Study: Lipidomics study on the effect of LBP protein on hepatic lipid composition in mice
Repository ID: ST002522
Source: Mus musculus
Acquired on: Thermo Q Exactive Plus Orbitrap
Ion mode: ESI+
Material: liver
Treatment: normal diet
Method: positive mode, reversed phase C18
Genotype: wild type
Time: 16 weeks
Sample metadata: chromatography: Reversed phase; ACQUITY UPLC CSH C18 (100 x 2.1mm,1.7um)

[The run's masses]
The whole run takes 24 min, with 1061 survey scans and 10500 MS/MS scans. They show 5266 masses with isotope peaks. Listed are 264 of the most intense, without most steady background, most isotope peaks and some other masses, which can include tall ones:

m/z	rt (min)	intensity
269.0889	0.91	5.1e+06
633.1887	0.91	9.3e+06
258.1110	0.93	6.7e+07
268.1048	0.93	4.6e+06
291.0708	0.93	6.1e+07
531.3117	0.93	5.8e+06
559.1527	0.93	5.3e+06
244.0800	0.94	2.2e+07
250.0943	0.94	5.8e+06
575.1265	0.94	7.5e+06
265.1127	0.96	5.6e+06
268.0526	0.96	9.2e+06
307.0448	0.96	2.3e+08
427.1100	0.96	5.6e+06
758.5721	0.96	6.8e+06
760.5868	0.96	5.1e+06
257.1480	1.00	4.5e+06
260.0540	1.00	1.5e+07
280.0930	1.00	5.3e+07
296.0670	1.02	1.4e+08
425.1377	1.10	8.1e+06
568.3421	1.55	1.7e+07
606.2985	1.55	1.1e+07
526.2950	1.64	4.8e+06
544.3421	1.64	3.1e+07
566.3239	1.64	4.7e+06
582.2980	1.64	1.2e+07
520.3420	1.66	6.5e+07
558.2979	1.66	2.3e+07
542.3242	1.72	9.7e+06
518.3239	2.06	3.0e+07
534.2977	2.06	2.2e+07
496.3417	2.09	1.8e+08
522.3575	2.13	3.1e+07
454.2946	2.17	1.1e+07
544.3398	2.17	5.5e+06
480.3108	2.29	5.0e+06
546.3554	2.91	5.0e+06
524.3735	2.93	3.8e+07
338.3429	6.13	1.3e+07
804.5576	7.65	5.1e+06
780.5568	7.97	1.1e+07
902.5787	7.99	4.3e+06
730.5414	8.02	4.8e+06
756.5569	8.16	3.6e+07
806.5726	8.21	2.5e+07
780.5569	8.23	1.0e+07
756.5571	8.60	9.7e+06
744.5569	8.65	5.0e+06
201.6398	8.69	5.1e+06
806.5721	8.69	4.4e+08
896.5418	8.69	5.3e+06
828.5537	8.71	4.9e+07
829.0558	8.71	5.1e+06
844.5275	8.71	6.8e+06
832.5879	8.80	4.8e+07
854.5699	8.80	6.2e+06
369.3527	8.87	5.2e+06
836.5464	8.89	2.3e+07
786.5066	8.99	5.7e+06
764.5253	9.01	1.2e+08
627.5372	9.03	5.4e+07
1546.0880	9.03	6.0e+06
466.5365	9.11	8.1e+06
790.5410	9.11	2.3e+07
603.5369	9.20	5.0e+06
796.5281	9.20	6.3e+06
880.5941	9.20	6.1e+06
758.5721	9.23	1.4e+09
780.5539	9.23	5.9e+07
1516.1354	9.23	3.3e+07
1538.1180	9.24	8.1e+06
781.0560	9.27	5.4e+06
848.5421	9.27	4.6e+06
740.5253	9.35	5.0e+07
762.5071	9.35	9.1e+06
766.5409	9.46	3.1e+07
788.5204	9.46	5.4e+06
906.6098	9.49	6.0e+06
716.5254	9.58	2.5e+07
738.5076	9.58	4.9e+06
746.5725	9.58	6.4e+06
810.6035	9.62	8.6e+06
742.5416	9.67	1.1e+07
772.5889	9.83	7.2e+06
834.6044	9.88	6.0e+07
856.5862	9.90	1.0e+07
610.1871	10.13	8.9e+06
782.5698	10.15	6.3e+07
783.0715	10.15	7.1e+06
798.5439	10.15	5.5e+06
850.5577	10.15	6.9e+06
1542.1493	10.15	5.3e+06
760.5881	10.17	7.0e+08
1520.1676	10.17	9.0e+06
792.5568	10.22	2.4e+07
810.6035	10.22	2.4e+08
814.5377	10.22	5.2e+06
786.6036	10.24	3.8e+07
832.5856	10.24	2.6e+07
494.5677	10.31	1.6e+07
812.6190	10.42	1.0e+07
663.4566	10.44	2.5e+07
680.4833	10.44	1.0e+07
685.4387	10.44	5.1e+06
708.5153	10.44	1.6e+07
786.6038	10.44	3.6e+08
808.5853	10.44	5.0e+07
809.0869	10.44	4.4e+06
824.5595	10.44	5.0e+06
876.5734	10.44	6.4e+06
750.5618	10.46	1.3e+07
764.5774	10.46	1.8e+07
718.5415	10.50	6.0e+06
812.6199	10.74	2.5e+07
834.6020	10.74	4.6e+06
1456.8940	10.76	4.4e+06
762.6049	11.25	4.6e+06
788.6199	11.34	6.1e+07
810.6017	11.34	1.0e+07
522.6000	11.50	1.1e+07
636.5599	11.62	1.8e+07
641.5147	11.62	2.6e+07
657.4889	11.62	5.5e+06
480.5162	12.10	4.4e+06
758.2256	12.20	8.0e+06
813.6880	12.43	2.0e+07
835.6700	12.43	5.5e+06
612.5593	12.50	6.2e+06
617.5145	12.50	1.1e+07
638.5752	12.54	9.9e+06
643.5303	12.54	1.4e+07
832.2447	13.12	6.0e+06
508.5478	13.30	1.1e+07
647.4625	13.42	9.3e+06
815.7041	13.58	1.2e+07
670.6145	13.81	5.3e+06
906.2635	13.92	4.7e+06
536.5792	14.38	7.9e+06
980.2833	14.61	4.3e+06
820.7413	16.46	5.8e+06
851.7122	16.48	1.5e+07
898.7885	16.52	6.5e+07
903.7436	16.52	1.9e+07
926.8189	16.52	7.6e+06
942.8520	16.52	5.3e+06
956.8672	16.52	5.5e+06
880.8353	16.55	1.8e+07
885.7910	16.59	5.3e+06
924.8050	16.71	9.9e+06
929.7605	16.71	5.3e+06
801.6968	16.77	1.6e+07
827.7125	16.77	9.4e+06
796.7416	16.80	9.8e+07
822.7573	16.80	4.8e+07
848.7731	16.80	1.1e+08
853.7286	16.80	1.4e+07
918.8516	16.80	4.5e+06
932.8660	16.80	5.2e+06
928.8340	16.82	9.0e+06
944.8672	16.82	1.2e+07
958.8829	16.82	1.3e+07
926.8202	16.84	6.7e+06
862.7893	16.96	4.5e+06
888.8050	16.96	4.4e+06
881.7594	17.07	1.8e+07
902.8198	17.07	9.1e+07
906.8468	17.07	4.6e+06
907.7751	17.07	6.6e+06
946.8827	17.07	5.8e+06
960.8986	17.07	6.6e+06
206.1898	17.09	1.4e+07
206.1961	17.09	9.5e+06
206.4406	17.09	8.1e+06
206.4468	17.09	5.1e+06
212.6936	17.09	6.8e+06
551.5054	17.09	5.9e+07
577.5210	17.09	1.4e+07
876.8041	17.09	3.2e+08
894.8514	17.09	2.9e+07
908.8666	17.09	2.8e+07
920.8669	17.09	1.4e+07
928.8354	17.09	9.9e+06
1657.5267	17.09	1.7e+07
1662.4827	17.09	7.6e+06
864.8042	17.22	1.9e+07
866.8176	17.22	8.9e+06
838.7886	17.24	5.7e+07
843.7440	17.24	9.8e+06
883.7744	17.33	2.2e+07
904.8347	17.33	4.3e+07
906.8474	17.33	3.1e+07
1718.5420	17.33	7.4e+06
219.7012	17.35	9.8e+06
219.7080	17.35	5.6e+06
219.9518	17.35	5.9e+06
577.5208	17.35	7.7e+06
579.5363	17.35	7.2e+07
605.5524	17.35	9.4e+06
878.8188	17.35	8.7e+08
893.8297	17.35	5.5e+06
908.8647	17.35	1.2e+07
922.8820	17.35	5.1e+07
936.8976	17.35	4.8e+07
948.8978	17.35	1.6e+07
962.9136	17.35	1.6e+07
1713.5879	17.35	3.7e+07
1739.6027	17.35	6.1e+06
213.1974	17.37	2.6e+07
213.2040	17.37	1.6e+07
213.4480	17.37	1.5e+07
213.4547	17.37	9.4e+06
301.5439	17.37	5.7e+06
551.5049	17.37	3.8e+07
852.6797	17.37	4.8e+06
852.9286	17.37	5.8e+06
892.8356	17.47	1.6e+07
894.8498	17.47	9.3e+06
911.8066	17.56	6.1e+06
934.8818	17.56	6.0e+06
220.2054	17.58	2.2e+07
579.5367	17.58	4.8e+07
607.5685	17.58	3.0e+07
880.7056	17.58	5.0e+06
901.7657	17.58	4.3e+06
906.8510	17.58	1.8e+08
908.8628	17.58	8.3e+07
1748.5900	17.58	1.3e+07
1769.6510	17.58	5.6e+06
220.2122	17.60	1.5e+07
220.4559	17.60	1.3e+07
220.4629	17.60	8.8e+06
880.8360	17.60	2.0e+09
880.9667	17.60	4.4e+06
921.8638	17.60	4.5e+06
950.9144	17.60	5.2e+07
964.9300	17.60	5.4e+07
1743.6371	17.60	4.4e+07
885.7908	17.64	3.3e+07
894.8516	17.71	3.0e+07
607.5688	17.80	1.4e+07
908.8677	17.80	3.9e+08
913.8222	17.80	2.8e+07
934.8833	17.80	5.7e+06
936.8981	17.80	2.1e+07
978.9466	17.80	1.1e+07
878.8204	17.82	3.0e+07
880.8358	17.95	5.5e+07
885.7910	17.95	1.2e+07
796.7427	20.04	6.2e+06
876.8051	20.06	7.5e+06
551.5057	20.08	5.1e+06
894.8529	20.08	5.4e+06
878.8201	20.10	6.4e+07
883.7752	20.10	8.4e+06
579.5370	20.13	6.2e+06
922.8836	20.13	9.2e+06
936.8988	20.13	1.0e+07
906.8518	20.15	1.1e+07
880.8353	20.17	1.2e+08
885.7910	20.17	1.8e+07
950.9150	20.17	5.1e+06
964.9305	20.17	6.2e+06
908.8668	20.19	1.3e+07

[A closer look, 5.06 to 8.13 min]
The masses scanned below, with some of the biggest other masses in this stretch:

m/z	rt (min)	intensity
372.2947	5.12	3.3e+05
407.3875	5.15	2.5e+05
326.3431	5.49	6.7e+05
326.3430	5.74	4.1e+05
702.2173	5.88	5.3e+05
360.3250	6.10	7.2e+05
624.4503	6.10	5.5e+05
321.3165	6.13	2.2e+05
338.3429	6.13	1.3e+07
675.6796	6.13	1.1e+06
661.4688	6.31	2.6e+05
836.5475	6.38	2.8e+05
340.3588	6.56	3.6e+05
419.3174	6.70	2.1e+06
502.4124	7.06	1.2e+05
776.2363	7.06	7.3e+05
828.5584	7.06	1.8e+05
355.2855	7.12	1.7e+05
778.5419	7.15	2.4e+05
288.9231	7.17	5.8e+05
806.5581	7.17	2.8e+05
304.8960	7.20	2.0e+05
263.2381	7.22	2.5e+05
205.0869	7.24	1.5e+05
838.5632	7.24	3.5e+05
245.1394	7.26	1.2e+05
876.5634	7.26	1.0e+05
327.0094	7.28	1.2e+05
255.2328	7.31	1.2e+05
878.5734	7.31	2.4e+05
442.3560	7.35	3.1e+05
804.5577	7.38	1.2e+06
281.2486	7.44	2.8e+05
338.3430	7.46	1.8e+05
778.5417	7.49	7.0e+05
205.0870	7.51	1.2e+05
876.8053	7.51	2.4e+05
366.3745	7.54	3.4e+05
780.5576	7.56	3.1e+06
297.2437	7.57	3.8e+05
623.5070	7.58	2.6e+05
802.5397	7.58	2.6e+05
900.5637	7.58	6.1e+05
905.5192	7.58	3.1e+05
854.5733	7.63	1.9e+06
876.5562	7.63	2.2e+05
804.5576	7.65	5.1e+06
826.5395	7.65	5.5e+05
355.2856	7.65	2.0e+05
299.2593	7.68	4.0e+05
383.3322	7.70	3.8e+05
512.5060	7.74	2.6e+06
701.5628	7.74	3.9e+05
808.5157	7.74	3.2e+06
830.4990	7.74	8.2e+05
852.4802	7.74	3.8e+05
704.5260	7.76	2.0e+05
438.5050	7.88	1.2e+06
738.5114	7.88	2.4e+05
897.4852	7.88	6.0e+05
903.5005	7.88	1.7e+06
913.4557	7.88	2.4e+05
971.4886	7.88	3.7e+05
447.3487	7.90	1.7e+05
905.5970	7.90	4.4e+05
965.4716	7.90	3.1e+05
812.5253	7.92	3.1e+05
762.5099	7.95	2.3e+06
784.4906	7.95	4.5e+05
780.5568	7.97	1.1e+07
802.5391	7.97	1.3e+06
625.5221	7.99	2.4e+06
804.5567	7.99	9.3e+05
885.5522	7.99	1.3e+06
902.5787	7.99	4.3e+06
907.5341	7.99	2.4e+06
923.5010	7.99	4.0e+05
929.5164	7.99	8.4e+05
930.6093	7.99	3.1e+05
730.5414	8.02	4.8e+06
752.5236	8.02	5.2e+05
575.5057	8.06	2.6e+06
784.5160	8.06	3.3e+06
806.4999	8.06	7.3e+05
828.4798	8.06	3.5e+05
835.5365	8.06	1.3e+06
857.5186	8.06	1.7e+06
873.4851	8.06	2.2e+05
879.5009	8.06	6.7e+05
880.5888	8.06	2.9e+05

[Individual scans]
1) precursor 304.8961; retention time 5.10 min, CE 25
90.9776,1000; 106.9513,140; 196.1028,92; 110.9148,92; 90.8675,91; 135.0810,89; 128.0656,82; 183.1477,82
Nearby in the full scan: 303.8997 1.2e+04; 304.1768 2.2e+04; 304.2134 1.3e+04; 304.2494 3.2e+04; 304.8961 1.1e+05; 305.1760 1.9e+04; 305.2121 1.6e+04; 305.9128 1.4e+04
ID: Likely inorganic or metal-containing ion. This scan alone may not settle the call. Estimated probability 0.78.

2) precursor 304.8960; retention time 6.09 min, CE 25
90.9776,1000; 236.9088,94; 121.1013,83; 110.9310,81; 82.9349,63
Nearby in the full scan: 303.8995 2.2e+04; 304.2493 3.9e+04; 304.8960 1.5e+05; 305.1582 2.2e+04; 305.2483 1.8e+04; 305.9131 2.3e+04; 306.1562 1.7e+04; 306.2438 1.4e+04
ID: Likely inorganic or metal-containing ion. This scan alone may not settle the call. Estimated probability 0.78.

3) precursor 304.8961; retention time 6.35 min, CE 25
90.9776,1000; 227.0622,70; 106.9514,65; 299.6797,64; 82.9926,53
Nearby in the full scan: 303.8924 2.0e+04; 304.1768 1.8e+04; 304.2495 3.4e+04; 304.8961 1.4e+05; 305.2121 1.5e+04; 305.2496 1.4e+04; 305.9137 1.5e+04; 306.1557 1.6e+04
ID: Likely inorganic or metal-containing ion. Estimated probability 0.65.

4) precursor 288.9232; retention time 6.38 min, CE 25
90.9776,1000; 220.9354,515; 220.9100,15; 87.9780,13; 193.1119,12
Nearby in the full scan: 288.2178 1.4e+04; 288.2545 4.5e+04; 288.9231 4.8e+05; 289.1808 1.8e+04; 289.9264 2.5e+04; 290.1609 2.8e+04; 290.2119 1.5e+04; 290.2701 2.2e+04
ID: Likely inorganic or metal-containing ion. Estimated probability 0.65.

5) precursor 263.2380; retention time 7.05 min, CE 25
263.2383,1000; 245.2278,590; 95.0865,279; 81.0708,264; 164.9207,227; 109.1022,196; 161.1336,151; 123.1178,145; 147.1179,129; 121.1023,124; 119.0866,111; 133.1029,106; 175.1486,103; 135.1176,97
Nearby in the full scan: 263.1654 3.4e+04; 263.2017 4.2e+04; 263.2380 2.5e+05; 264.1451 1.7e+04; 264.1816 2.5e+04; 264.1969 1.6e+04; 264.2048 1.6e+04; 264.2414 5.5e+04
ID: Composition C18H31O+; not identified further. Estimated probability 1.00. Likely class: Fatty Acyls.
Annotated peaks:
81.0708 C6H9+
95.0865 C7H11+
109.1022 C8H13+
119.0866 C9H11+
121.1023 C9H13+
123.1178 C9H15+
133.1029 C10H13+
135.1176 C10H15+
147.1179 C11H15+
161.1336 C12H17+
175.1486 C13H19+ (C5H12O lost)
245.2278 C18H29+ (H2O lost)
263.2383 C18H31O+ precursor

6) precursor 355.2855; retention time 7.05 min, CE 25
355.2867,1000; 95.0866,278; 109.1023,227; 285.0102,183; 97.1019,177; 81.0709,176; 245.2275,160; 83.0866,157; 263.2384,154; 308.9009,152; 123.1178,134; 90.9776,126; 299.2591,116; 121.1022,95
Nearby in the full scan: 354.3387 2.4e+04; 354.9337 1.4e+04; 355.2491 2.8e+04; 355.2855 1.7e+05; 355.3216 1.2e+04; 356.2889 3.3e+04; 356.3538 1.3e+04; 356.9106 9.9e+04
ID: Composition C21H39O4+; not identified further. Estimated probability 0.99.
Annotated peaks:
81.0709 C6H9+
83.0866 C6H11+
95.0866 C7H11+
97.1019 C7H13+
109.1023 C8H13+
121.1022 C9H13+
123.1178 C9H15+
245.2275 C18H29+
263.2384 C18H31O+ (C3H8O3 lost)
355.2867 C21H39O4+ precursor

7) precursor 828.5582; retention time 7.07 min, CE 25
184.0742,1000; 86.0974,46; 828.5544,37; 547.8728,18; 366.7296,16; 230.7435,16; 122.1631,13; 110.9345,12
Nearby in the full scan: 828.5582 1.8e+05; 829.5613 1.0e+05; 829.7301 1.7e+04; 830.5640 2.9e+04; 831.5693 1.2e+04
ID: phosphatidylcholine; PC 40:9; C48H78NO8P; [M+H]+. Sum composition; the individual chains are not resolved.
Annotated peaks:
86.0974 C5H12N+
184.0742 C5H15NO4P+
828.5544 C48H79NO8P+ precursor

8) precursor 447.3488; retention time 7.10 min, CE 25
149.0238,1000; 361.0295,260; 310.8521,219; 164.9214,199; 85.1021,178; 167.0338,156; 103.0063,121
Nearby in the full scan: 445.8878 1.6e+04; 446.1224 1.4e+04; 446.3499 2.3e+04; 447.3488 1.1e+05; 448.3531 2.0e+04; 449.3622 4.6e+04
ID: [M+H]+ of C28H46O4; a weak lead is CC(C)C(C)OC(=O)CC(C)C1CCC2C3C(O)CC4CC(=O)CCC4(C)C3CCC12C or something close to it. Estimated probability 0.53. Likely class: Benzene and substituted derivatives.
Annotated peaks:
85.1021 C6H13+
149.0238 C8H5O3+

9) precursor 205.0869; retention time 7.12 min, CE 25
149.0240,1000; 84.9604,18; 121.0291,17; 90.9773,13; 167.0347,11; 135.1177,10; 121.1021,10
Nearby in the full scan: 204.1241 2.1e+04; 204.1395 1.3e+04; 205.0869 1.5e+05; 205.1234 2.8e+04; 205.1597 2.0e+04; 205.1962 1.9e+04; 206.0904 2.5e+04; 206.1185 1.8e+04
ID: Composition C12H13O3+; not identified further. Estimated probability 1.00.
Annotated peaks:
149.0240 C8H5O3+ (C4H8 lost)

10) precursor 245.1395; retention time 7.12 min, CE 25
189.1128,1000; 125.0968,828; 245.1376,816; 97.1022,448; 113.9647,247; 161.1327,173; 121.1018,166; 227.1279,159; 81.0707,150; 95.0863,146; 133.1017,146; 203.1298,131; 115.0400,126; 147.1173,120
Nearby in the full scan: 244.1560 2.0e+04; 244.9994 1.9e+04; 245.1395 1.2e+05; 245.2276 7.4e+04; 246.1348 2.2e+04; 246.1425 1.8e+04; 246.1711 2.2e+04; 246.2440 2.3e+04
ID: Small ions: 125.0968 C8H13O+, 121.1018 C9H13+, 115.0400 C5H7O3+, 97.1022 C7H13+, 95.0863 C7H11+, 81.0707 C6H9+. The spectrum may be mixed.

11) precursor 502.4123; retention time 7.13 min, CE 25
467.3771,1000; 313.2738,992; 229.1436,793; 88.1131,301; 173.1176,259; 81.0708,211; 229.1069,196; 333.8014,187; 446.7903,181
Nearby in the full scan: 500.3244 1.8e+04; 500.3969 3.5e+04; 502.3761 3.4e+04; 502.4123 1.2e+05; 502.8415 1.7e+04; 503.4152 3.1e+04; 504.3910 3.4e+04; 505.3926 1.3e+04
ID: Precursor loses H2O + NH3 to 467.3771. Small ions: 88.1131 C5H14N+, 81.0708 C6H9+.

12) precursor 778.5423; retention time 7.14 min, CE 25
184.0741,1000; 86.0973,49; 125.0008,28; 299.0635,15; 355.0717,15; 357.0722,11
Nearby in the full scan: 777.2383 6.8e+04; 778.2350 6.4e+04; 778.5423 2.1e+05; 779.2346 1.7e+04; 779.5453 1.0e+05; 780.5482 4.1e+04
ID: [M+H]+ of PC 36:6, C44H76NO8P (rule-based lipid annotation). Sum composition; the individual chains are not resolved.
Annotated peaks:
86.0973 C5H12N+
184.0741 C5H15NO4P+

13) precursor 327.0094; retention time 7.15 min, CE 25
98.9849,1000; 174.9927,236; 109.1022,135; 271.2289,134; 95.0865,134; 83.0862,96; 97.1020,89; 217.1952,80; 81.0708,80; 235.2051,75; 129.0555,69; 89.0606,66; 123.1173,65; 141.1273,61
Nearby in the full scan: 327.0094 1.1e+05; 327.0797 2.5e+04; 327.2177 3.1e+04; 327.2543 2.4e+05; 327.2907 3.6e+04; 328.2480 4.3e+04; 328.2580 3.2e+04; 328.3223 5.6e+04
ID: Composition C9H19Cl3O4P+; not identified further. Estimated probability 0.98. Likely class: Organic phosphoric acids and derivatives.
Annotated peaks:
81.0708 C6H9+
83.0862 C6H11+
95.0865 C7H11+
97.1020 C7H13+
109.1022 C8H13+
123.1173 C9H15+
174.9927 C3H9ClO4P+

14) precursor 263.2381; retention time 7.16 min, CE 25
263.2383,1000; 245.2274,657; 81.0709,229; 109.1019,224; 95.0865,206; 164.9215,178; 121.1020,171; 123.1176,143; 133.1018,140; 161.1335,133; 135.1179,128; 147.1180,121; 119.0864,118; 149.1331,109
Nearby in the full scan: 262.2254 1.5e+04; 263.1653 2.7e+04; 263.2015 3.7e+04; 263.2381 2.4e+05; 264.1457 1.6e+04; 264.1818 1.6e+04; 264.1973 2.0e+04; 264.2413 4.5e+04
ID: Composition C18H31O+; not identified further. Estimated probability 1.00. Likely class: Fatty Acyls.
Annotated peaks:
81.0709 C6H9+
95.0865 C7H11+
109.1019 C8H13+
119.0864 C9H11+
121.1020 C9H13+
123.1176 C9H15+
133.1018 C10H13+
135.1179 C10H15+
147.1180 C11H15+
149.1331 C11H17+
161.1335 C12H17+
245.2274 C18H29+ (H2O lost)
263.2383 C18H31O+ precursor

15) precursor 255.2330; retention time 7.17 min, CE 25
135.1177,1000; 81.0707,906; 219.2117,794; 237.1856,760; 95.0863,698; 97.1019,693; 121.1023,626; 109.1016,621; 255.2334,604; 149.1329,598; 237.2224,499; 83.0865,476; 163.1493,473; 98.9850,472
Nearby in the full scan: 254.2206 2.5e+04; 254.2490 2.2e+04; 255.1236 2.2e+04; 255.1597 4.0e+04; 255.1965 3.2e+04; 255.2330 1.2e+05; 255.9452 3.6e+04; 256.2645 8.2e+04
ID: Composition C16H31O2+; not identified further. Estimated probability 1.00. Likely class: Fatty Acyls.
Annotated peaks:
81.0707 C6H9+
83.0865 C6H11+
95.0863 C7H11+
97.1019 C7H13+
109.1016 C8H13+
121.1023 C9H13+
135.1177 C10H15+
219.2117 C16H27+ (2 H2O lost)
237.2224 C16H29O+ (H2O lost)
255.2334 C16H31O2+ precursor

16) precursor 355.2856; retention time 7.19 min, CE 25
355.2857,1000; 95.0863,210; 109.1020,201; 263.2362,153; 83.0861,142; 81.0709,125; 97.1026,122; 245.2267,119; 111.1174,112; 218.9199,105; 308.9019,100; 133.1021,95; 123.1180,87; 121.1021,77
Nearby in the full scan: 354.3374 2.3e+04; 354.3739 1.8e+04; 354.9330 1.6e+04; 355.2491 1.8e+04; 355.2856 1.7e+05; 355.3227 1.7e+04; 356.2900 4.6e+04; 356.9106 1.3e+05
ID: Composition C21H39O4+; not identified further. Estimated probability 0.99.
Annotated peaks:
81.0709 C6H9+
83.0861 C6H11+
95.0863 C7H11+
97.1026 C7H13+
109.1020 C8H13+
111.1174 C8H15+
121.1021 C9H13+
123.1180 C9H15+
133.1021 C10H13+
355.2857 C21H39O4+ precursor

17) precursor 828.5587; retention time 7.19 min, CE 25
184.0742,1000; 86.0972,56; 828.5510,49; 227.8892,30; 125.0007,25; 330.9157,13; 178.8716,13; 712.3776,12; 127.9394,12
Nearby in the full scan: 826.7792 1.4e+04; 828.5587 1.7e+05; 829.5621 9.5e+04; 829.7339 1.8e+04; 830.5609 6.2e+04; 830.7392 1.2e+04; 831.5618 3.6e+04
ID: [M+H]+ of PC 40:9, C48H78NO8P (rule-based lipid annotation). Only the total of carbons and double bonds is known.
Annotated peaks:
86.0972 C5H12N+
184.0742 C5H15NO4P+
828.5510 C48H79NO8P+ precursor

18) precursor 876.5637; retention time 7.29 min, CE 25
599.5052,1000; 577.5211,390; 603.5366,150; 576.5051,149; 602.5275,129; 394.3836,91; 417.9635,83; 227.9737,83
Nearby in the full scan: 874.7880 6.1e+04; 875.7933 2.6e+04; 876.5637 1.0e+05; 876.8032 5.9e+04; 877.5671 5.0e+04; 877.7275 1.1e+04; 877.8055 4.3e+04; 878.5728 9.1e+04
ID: Fragments are those of a phosphatidylinositol. Mass fits PI 36:4, C45H79O13P, as [M+NH4]+. Only the total of carbons and double bonds is known.
Annotated peaks:
576.5051 C36H66NO4+

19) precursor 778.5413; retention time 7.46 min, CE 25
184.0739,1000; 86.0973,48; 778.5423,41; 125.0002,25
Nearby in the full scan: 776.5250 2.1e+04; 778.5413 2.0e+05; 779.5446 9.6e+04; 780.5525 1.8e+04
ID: Ion C44H77NO8P+, likely [M+H]+ of C44H76NO8P; structure open. Estimated probability 0.97.
Annotated peaks:
86.0973 C5H12N+
184.0739 C5H15NO4P+
778.5423 C44H77NO8P+ precursor

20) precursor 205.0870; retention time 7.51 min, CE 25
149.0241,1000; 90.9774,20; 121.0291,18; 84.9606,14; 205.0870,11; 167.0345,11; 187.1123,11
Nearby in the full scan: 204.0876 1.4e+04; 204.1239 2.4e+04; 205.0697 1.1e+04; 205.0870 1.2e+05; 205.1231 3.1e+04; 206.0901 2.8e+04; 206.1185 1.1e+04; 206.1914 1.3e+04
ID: Composition C12H13O3+; not identified further. Estimated probability 1.00.
Structure candidates for C12H14O4 [M+H-H2O]+, most likely first:
Diethyl phthalate, CCOC(=O)c1ccccc1C(=O)OCC 0.30
Monobutyl phthalate, CCCCOC(=O)c1ccccc1C(=O)O 0.04
none of these 0.66
Annotated peaks:
149.0241 C8H5O3+ (C4H8 lost)
205.0870 C12H13O3+ precursor

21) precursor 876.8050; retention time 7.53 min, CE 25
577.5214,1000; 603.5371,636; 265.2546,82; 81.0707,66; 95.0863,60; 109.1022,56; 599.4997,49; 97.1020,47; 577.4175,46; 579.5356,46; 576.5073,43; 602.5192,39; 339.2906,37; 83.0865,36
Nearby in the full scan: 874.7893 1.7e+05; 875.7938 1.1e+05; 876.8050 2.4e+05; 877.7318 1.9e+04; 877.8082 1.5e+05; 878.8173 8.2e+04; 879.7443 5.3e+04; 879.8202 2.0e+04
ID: Level 3: TG 52:2 | C55H102O6 | [M+NH4]+.
Annotated peaks:
81.0707 C6H9+
95.0863 C7H11+
97.1020 C7H13+
109.1022 C8H13+
265.2546 C18H33O+

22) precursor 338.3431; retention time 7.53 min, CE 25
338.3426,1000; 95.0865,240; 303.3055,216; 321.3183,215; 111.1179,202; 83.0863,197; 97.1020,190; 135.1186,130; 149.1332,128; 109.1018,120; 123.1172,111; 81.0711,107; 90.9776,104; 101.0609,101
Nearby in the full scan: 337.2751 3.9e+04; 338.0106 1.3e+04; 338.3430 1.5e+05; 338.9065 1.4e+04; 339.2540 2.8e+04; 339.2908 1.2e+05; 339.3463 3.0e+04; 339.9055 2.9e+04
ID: Composition C22H44NO+; not identified further. Estimated probability 1.00. Likely class: Fatty Acyls.
Annotated peaks:
81.0711 C6H9+
83.0863 C6H11+
95.0865 C7H11+
97.1020 C7H13+
109.1018 C8H13+
111.1179 C8H15+
123.1172 C9H15+
135.1186 C10H15+
149.1332 C11H17+
321.3183 C22H41O+ (NH3 lost)
338.3426 C22H44NO+ precursor

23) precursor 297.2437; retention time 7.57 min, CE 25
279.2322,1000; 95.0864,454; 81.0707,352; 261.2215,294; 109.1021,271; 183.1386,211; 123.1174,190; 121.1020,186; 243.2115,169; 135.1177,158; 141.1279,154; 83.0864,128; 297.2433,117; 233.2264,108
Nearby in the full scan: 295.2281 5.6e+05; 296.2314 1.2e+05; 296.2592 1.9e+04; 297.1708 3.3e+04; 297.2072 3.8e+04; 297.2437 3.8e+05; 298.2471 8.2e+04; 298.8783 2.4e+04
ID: Composition C18H33O3+; not identified further. Estimated probability 1.00.
Annotated peaks:
81.0707 C6H9+
83.0864 C6H11+
95.0864 C7H11+
109.1021 C8H13+
121.1020 C9H13+
123.1174 C9H15+
135.1177 C10H15+
141.1279 C9H17O+
183.1386 C11H19O2+
297.2433 C18H33O3+ precursor

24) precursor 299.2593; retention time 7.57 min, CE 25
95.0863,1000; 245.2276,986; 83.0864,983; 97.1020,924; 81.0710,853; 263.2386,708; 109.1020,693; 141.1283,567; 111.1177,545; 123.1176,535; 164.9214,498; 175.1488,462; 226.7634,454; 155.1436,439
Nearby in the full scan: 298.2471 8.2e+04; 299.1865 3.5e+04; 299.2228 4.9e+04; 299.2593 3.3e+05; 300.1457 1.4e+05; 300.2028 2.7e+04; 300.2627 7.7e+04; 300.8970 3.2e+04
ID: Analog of FA 18:2; mass difference +18.0106, +H2O. Ion formula C18H35O3+. The link is tentative.
Annotated peaks:
81.0710 C6H9+
83.0864 C6H11+
95.0863 C7H11+
97.1020 C7H13+
109.1020 C8H13+
111.1177 C8H15+
123.1176 C9H15+
141.1283 C9H17O+
155.1436 C10H19O+
245.2276 C18H29+ (3 H2O lost)
263.2386 C18H31O+ (2 H2O lost)

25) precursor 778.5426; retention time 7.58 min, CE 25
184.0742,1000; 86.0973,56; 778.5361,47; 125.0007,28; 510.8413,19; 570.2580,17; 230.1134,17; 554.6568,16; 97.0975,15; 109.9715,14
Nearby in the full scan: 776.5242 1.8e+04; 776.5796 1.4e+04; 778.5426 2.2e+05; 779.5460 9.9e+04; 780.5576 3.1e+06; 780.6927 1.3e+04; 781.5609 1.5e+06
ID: PC 36:6, C44H76NO8P, [M+H]+; phosphatidylcholine by its class-specific fragments. Sum composition; the individual chains are not resolved.
Annotated peaks:
86.0973 C5H12N+
184.0742 C5H15NO4P+
778.5361 C44H77NO8P+ precursor

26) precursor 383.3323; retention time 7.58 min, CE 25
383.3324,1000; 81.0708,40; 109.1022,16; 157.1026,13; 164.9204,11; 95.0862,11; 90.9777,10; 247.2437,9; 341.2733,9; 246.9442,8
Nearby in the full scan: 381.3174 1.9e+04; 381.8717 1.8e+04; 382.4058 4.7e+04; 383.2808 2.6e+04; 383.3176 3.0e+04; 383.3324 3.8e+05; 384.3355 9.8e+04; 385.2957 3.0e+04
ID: Composition C27H43O+; not identified further. Estimated probability 0.99. Likely class: Steroids and steroid derivatives.
Structure candidates, most likely first:
3,5-cholestadien-7-one, CC(C)CCCC(C)C1CCC2C3C(=O)C=C4C=CCCC4(C)C3CCC12C as [M+H]+ 0.21
CC(C)CCCC(C)C1CCC2C3=CC=C4CC(=O)CCC4(C)C3CCC21C as [M+H]+ 0.12
7-Oxocholesterol, CC(C)CCCC(C)C1CCC2C3C(=O)C=C4CC(O)CCC4(C)C3CCC12C as [M+H-H2O]+ 0.06
CC(C)CCCC(C)C1CCC2C3C(C=O)=C4C=CCCC4(C)C3CCC12C as [M+H]+ 0.05
CC(C)CCCC(C)C1CCC2C3CC(=O)C4=CC=CCC4(C)C3CCC12C as [M+H]+ 0.03
none of these 0.53
Annotated peaks:
81.0708 C6H9+
95.0862 C7H11+
109.1022 C8H13+
157.1026 C12H13+
247.2437 C18H31+
383.3324 C27H43O+ precursor

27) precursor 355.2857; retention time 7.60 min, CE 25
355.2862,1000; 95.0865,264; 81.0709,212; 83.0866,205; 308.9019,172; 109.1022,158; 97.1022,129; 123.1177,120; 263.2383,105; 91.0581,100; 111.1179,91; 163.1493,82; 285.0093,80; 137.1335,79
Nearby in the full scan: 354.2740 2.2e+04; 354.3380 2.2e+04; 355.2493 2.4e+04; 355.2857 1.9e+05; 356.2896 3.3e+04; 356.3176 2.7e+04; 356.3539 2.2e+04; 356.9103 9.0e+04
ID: Composition C21H39O4+; not identified further. Estimated probability 0.99.
Annotated peaks:
81.0709 C6H9+
83.0866 C6H11+
95.0865 C7H11+
97.1022 C7H13+
109.1022 C8H13+
111.1179 C8H15+
123.1177 C9H15+
137.1335 C10H17+
163.1493 C12H19+
263.2383 C18H31O+ (C3H8O3 lost)
355.2862 C21H39O4+ precursor

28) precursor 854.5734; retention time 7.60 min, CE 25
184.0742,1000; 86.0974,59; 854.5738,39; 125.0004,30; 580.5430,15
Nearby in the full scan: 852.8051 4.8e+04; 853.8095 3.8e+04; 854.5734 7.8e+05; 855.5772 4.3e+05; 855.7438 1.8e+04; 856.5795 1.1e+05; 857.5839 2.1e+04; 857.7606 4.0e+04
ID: [M+H]+ of PC 42:10, C50H80NO8P. Estimated probability 0.98.
Annotated peaks:
86.0974 C5H12N+
184.0742 C5H15NO4P+
854.5738 C50H81NO8P+ precursor

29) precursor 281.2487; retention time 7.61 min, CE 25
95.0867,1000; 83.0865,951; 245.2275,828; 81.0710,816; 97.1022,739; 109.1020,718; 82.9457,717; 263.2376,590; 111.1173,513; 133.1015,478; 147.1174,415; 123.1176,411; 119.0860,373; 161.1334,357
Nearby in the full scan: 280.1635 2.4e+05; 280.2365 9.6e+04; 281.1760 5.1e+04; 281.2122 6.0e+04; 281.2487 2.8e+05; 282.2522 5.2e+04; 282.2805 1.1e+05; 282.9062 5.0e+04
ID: Composition C18H33O2+; not identified further. Estimated probability 1.00.
Annotated peaks:
81.0710 C6H9+
83.0865 C6H11+
95.0867 C7H11+
97.1022 C7H13+
109.1020 C8H13+
111.1173 C8H15+
119.0860 C9H11+
123.1176 C9H15+
133.1015 C10H13+
147.1174 C11H15+
245.2275 C18H29+ (2 H2O lost)

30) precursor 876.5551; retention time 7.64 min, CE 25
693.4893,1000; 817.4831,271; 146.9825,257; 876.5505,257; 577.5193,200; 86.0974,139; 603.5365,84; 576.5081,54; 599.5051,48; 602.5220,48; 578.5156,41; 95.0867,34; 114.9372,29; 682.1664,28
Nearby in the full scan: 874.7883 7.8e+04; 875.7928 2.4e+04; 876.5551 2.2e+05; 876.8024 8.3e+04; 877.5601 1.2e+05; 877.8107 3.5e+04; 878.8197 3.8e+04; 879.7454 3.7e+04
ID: Appears at about the same time as scan 28, and together they fit one molecule, C50H80NO8P, as [M+H]+ there and [M+Na]+ here. [M+Na]+ of PC 42:10, C50H80NO8P. Estimated probability 0.92.
Annotated peaks:
86.0974 C5H12N+
146.9825 C2H5NaO4P+
577.5193 C35H70NaO4+
578.5156 C34H69NNaO4+
599.5051 C37H68NaO4+
603.5365 C37H72NaO4+
817.4831 C47H71NaO8P+ (C3H9N lost)
876.5505 C50H80NNaO8P+ precursor

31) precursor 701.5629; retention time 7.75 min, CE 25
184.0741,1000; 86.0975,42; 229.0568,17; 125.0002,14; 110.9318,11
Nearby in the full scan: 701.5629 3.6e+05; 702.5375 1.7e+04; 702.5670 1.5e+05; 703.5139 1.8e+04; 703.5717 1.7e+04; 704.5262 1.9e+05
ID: Lipid: SM 34:2;O2 (C39H77N2O6P, [M+H]+). Only the total of carbons and double bonds is known.
Annotated peaks:
86.0975 C5H12N+
184.0741 C5H15NO4P+

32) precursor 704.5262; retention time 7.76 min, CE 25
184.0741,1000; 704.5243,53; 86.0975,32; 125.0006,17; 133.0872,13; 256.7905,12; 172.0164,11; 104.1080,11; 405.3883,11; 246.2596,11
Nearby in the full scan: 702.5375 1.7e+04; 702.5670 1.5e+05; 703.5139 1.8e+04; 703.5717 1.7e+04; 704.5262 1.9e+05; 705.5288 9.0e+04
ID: [M+H]+ of PC 30:1, C38H74NO8P (rule-based lipid annotation). Sum composition; the individual chains are not resolved.
Annotated peaks:
184.0741 C5H15NO4P+
704.5243 C38H75NO8P+ precursor

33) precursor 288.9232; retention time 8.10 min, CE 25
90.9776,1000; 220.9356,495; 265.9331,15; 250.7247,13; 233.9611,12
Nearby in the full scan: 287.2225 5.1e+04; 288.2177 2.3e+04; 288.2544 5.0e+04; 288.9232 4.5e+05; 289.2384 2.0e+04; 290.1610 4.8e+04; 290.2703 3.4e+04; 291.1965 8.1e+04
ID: Likely inorganic or metal-containing ion. Estimated probability 0.65.

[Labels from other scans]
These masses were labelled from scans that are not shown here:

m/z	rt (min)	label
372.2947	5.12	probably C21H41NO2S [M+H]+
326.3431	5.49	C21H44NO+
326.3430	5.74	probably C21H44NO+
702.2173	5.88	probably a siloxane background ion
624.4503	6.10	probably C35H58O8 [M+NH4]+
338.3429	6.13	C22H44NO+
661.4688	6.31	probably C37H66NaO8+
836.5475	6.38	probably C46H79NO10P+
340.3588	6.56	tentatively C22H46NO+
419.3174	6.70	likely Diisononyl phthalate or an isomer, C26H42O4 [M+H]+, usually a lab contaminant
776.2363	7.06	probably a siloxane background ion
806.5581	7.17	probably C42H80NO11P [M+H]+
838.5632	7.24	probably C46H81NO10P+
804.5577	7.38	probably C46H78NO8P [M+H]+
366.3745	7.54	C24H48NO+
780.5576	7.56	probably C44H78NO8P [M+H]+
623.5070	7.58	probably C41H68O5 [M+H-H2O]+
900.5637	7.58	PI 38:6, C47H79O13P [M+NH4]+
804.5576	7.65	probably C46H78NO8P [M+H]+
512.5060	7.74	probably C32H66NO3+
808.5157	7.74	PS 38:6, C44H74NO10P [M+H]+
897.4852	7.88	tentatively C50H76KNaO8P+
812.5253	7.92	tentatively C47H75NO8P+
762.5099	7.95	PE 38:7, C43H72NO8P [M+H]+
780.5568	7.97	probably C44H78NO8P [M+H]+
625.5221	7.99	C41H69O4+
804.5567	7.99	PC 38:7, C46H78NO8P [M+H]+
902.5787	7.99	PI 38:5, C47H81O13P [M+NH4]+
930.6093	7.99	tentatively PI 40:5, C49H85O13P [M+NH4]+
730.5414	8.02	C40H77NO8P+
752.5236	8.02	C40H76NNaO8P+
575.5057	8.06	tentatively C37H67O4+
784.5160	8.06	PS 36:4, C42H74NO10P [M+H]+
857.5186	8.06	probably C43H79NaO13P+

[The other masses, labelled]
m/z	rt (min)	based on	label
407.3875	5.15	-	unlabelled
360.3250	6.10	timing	probably [M+Na]+ of the molecule that gives 338.3429 (C22H43NO)
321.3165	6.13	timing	probably [M+H-NH3]+ of the molecule that gives 338.3429 (C22H43NO)
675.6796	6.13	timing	probably [2M+H]+ of the molecule that gives 338.3429 (C22H43NO)
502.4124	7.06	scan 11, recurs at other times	unlabelled (perhaps background, or a peak's tail)
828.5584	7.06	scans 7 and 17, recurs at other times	PC 40:9, C48H78NO8P [M+H]+ (perhaps background, or a peak's tail)
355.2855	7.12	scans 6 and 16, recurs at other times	C21H39O4+ (perhaps background, or a peak's tail)
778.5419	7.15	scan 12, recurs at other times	PC 36:6, C44H76NO8P [M+H]+ (perhaps background, or a peak's tail)
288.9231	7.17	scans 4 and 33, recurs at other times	probably an inorganic or metal-containing ion (perhaps background, or a peak's tail)
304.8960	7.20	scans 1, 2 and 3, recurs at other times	probably an inorganic or metal-containing ion (perhaps background, or a peak's tail)
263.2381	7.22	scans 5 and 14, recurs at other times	C18H31O+ (perhaps background, or a peak's tail)
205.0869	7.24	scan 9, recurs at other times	C12H13O3+ (perhaps background, or a peak's tail)
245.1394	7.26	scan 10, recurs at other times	unlabelled (perhaps background, or a peak's tail)
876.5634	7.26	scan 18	PI 36:4, C45H79O13P [M+NH4]+
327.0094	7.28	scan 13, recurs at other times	C9H19Cl3O4P+ (perhaps background, or a peak's tail)
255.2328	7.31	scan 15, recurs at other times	C16H31O2+ (perhaps background, or a peak's tail)
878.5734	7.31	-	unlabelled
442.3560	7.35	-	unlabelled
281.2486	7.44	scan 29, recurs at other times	C18H33O2+ (perhaps background, or a peak's tail)
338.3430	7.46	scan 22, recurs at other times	C22H44NO+ (perhaps background, or a peak's tail)
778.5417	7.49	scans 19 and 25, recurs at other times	PC 36:6, C44H76NO8P [M+H]+ (perhaps background, or a peak's tail)
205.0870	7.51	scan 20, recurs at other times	C12H13O3+ (perhaps background, or a peak's tail)
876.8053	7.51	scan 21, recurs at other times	TG 52:2, C55H102O6 [M+NH4]+ (perhaps background, or a peak's tail)
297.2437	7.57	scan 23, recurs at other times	C18H33O3+ (perhaps background, or a peak's tail)
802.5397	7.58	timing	probably [M+Na]+ of the molecule that gives 780.5576 (C44H78NO8P)
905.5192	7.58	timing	probably [M+Na]+ of the molecule that gives 900.5637 (PI 38:6)
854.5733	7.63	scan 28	PC 42:10, C50H80NO8P [M+H]+
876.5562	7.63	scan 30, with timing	probably [M+Na]+ of the molecule that gives 854.5733 (PC 42:10)
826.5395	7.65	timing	probably [M+Na]+ of the molecule that gives 804.5576 (C46H78NO8P)
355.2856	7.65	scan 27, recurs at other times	C21H39O4+ (perhaps background, or a peak's tail)
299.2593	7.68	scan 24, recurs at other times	C18H35O3+ (perhaps background, or a peak's tail)
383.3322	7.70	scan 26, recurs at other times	C27H43O+ (perhaps background, or a peak's tail)
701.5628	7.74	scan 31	SM 34:2;O2, C39H77N2O6P [M+H]+
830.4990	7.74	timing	probably [M+Na]+ of the molecule that gives 808.5157 (PS 38:6)
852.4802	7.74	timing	probably [M+2Na-H]+ of the molecule that gives 808.5157 (PS 38:6)
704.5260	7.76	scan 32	PC 30:1, C38H74NO8P [M+H]+
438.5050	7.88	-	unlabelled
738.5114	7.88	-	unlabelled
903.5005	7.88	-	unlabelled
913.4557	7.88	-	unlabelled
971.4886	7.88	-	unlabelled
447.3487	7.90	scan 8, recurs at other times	tentatively CC(C)C(C)OC(=O)CC(C)C1CCC2C3C(O)CC4CC(=O)CCC4(C)C3CCC12C or an isomer, C28H46O4 [M+H]+ (perhaps background, or a peak's tail)
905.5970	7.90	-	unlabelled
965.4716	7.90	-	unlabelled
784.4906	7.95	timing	probably [M+Na]+ of the molecule that gives 762.5099 (PE 38:7)
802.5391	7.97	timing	probably [M+Na]+ of the molecule that gives 780.5568 (C44H78NO8P)
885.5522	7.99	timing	probably [M+H]+ of the molecule that gives 902.5787 (PI 38:5)
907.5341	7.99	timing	probably [M+Na]+ of the molecule that gives 902.5787 (PI 38:5)
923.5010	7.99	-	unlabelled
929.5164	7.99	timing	probably [M+2Na-H]+ of the molecule that gives 902.5787 (PI 38:5)
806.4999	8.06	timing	probably [M+Na]+ of the molecule that gives 784.5160 (PS 36:4)
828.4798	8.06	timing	probably [M+2Na-H]+ of the molecule that gives 784.5160 (PS 36:4)
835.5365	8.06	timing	probably [M+H]+ of the molecule that gives 857.5186 (C43H79O13P)
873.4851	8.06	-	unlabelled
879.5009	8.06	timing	probably [M+2Na-H]+ of the molecule that gives 857.5186 (C43H79O13P)
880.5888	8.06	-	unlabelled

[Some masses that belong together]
- At 6.13 min, 4 masses probably come from one molecule, C22H43NO: 338.3429 [M+H]+, 360.3250 [M+Na]+, 675.6796 [2M+H]+ and 321.3165 [M+H-NH3]+.
- At 7.56 min, 2 masses probably come from one molecule, C44H78NO8P: 780.5576 [M+H]+ and 802.5397 [M+Na]+.
- At 7.58 min, 2 masses probably come from one molecule, PI 38:6 (C47H79O13P): 900.5637 [M+NH4]+ and 905.5192 [M+Na]+.
- At 7.63 min, 2 masses probably come from one molecule, PC 42:10 (C50H80NO8P): 854.5733 [M+H]+ and 876.5562 [M+Na]+.
- At 7.65 min, 2 masses probably come from one molecule, C46H78NO8P: 804.5576 [M+H]+ and 826.5395 [M+Na]+.
- At 7.74 min, 3 masses probably come from one molecule, PS 38:6 (C44H74NO10P): 808.5157 [M+H]+, 830.4990 [M+Na]+ and 852.4802 [M+2Na-H]+.
- At 7.95 min, 2 masses probably come from one molecule, PE 38:7 (C43H72NO8P): 762.5099 [M+H]+ and 784.4906 [M+Na]+.
- At 7.97 min, 2 masses probably come from one molecule, C44H78NO8P: 780.5568 [M+H]+ and 802.5391 [M+Na]+.
- At 7.99 min, 4 masses probably come from one molecule, PI 38:5 (C47H81O13P): 902.5787 [M+NH4]+, 885.5522 [M+H]+, 907.5341 [M+Na]+ and 929.5164 [M+2Na-H]+.
- At 8.06 min, 3 masses probably come from one molecule, PS 36:4 (C42H74NO10P): 784.5160 [M+H]+, 806.4999 [M+Na]+ and 828.4798 [M+2Na-H]+.
- At 8.06 min, 3 masses probably come from one molecule, C43H79O13P: 857.5186 [M+Na]+, 835.5365 [M+H]+ and 879.5009 [M+2Na-H]+.